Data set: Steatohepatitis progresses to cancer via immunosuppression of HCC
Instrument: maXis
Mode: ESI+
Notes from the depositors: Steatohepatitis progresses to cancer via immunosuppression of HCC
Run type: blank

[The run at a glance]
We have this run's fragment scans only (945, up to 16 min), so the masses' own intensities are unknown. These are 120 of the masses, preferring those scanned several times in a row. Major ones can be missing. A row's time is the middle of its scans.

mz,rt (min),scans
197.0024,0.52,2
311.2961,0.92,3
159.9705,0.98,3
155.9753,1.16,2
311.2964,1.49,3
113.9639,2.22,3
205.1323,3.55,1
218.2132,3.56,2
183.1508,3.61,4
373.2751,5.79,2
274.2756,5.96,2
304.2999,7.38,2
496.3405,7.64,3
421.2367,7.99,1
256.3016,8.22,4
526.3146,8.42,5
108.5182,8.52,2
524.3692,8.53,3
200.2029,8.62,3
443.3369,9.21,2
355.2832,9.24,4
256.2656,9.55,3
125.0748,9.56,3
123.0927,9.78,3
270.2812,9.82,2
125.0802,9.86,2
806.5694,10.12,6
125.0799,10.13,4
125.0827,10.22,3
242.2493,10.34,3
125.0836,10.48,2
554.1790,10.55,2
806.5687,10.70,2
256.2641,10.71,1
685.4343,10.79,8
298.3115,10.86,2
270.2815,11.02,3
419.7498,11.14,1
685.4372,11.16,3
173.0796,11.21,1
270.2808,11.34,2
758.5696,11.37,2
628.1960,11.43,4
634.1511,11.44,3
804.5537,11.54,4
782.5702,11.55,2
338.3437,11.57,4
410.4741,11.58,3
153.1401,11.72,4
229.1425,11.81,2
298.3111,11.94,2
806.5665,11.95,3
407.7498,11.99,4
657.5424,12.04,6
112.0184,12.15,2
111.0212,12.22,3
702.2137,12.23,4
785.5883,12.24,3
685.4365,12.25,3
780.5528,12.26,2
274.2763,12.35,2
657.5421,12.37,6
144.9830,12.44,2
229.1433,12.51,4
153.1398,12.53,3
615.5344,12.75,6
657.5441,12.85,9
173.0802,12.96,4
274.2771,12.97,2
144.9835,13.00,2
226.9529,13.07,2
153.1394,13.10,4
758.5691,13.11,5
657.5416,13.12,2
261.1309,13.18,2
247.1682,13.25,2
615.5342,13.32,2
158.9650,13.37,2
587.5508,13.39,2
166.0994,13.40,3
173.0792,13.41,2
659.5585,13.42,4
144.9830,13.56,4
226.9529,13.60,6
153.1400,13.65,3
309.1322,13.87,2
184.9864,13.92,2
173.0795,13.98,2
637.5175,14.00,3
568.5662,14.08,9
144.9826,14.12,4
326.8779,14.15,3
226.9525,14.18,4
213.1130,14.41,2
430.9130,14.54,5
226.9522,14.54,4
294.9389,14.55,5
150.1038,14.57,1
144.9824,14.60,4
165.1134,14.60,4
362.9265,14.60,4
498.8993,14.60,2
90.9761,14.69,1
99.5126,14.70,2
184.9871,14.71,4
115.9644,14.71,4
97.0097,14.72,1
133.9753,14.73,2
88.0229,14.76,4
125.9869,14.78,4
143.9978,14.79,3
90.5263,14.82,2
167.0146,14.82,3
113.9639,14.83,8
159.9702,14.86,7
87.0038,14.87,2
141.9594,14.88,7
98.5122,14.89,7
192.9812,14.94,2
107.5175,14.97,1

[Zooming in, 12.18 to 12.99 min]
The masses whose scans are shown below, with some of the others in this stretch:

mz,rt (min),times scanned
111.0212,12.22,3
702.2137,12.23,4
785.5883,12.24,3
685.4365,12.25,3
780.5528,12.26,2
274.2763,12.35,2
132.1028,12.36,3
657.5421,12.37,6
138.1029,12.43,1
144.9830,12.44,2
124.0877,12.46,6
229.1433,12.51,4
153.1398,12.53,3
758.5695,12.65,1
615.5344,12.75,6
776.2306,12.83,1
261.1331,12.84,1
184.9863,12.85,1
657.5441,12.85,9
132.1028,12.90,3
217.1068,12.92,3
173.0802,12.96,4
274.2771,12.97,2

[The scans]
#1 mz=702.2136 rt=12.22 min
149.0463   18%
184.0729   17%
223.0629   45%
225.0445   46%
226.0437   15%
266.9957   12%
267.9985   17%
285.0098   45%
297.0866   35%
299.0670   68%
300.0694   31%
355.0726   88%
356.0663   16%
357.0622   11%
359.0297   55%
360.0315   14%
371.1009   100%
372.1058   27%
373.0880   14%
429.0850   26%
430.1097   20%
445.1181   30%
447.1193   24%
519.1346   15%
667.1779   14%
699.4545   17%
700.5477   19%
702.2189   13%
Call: Reads as siloxane background ion. This scan alone may not settle the call. (p = 0.93)

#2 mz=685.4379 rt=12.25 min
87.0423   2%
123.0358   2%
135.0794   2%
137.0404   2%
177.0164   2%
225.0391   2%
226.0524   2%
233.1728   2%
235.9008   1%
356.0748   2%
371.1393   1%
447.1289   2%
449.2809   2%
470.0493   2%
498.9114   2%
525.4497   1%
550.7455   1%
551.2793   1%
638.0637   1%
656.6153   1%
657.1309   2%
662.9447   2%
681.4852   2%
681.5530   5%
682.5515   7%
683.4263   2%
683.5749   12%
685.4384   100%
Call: Ion formula C42H63NaO4P+; adduct and structure open. This ion alone may not settle the call.

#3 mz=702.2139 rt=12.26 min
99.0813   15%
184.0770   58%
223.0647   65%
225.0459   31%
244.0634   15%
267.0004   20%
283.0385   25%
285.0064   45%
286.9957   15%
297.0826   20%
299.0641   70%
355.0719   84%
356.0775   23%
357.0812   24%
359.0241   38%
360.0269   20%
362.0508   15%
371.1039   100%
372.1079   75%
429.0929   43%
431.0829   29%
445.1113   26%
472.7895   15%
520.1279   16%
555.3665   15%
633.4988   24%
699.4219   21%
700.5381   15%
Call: Reads as siloxane background ion. This scan alone may not settle the call. (p = 0.90)

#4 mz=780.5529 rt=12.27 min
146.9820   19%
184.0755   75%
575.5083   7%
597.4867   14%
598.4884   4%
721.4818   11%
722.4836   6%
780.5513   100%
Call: Ion formula probably C42H80NNaO8P+. (p = 0.62). Class: Glycerophospholipids.
Peak assignments:
  m/z 780.5513 C42H80NNaO8P+ precursor
  m/z 721.4818 C39H71NaO8P+
  m/z 575.5083 C37H67O4+
  m/z 184.0755 C12H10NO+
  m/z 146.9820 C2H5NaO4P+

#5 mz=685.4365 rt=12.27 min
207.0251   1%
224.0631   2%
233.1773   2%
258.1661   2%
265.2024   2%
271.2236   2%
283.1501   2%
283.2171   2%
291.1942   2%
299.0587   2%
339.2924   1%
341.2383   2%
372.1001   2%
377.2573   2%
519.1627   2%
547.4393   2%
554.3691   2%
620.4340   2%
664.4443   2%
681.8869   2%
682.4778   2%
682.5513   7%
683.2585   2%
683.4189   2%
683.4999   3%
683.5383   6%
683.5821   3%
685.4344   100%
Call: Ion formula C42H63NaO4P+; adduct and structure open. This ion alone may not settle the call.

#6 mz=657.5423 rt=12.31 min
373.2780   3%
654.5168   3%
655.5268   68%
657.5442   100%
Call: Ion formula probably C40H74NaO5+. This scan alone may not settle the call.

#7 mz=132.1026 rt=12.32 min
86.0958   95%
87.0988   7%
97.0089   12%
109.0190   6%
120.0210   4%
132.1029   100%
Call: Ion C6H14NO2+, likely [M+H]+ of C6H13NO2; structure open. (p = 0.93). Class: Carboxylic acids and derivatives. This scan alone may not settle the call.
Ranked candidates for C6H13NO2 [M+H]+:
  Leucine, CC(C)CC(N)C(=O)O 47%
  Isoleucine, CCC(C)C(N)C(=O)O 6%
  none of these 47%
Peak assignments:
  m/z 132.1029 C6H14NO2+ precursor
  m/z 86.0958 C5H12N+

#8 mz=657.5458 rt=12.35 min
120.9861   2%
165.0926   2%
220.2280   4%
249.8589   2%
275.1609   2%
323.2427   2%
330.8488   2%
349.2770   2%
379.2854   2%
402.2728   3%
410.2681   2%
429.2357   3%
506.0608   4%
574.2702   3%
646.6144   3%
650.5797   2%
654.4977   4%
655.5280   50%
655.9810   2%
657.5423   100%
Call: Ion formula probably C40H74NaO5+. This scan alone may not settle the call.

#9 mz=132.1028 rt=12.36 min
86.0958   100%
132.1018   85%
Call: [M+H]+ of C6H13NO2; a weak lead is Leucine, CC(C)CC(N)C(=O)O or something close to it. (p = 0.55). Class: Carboxylic acids and derivatives. This scan alone may not settle the call.
Peak assignments:
  m/z 132.1018 C6H14NO2+ precursor
  m/z 86.0958 C5H12N+

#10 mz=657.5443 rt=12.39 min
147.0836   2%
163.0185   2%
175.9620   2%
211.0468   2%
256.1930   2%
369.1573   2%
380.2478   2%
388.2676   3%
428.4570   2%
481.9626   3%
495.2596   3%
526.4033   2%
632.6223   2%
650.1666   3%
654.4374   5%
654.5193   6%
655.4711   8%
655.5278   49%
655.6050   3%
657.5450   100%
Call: Ion formula probably C40H74NaO5+. This scan alone may not settle the call.

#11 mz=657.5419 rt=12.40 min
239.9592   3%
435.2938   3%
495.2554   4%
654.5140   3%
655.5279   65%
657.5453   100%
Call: Ion formula probably C40H74NaO5+. This scan alone may not settle the call.

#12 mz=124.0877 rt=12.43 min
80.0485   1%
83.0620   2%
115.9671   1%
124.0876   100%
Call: Ion formula probably C6H10N3+. (p = 0.60).
Peak assignments:
  m/z 124.0876 C6H10N3+ precursor
  m/z 83.0620 C4H7N2+
  m/z 80.0485 C5H6N+

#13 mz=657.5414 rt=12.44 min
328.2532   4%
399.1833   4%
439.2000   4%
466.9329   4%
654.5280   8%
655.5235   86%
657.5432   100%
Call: Ion formula probably C40H74NaO5+. This scan alone may not settle the call.

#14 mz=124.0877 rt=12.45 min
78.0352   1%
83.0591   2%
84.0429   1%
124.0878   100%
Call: Ion formula probably C6H10N3+. (p = 0.61).
Peak assignments:
  m/z 124.0878 C6H10N3+ precursor
  m/z 83.0591 C4H7N2+
  m/z 78.0352 C5H4N+

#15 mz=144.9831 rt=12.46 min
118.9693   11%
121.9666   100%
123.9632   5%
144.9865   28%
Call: Ion formula probably C5H2N2NaS+. Much of the strong signal is not assigned to this ion.

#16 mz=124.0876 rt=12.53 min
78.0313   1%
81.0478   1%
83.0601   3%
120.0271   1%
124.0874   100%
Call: Ion formula probably C6H10N3+.

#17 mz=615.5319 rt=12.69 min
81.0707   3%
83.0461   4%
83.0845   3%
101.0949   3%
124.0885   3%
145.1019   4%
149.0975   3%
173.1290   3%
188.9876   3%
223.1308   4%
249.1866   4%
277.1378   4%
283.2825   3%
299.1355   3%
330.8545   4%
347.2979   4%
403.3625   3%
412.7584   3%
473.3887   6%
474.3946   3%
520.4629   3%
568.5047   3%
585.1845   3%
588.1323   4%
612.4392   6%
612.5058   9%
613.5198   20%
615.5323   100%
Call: Ion formula probably C40H71O4+. This scan alone may not settle the call.

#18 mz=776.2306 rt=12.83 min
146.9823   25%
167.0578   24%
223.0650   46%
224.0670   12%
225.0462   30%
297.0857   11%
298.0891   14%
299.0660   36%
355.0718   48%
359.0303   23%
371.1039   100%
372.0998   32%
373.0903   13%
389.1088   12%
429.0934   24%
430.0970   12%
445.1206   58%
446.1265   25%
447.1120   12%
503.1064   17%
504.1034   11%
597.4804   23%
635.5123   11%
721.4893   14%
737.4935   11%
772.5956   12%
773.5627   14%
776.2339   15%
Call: Reads as siloxane background ion. This scan alone may not settle the call. (p = 0.93)

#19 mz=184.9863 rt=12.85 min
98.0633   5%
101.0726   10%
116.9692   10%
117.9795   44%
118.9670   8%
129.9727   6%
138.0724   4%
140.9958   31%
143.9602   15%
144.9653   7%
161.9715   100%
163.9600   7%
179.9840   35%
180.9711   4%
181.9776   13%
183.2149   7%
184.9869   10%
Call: Reads as inorganic or metal-containing ion. (p = 0.80)

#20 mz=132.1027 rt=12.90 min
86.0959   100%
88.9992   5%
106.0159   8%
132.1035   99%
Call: Small ions: 86.0959 C5H12N+. Commonly read as 86.0959 (leucine or isoleucine immonium), though other structures fit. Candidate ion formulas, none certain: C6H14NO2+, score 0.31. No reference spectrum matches.

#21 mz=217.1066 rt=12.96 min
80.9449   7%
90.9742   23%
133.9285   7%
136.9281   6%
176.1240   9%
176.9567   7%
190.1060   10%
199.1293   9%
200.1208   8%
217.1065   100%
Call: Reads as inorganic or metal-containing ion. This scan alone may not settle the call. (p = 0.75)

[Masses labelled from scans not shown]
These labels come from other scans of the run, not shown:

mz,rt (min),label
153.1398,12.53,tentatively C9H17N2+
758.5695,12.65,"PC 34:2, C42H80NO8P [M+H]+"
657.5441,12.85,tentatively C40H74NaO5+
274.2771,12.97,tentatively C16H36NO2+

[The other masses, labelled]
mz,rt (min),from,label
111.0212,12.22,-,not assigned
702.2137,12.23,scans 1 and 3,probably a siloxane background ion
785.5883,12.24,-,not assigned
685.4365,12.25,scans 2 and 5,probably C42H63NaO4P+
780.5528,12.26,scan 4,tentatively C42H80NNaO8P+
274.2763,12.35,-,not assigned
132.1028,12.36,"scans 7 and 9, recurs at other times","tentatively Leucine or an isomer, C6H13NO2 [M+H]+ (perhaps background, or a peak's tail)"
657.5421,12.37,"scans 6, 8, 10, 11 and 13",tentatively C40H74NaO5+
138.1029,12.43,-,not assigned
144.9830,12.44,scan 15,tentatively C5H2N2NaS+ (the spectrum may be mixed)
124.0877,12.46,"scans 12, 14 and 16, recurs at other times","tentatively C6H10N3+ (perhaps background, or a peak's tail)"
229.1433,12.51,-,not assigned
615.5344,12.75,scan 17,tentatively C40H71O4+
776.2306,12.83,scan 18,probably a siloxane background ion
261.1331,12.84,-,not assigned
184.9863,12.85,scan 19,probably an inorganic or metal-containing ion
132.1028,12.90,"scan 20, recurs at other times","not assigned (perhaps background, or a peak's tail)"
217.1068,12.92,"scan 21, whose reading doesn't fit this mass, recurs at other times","not assigned (perhaps background, or a peak's tail)"
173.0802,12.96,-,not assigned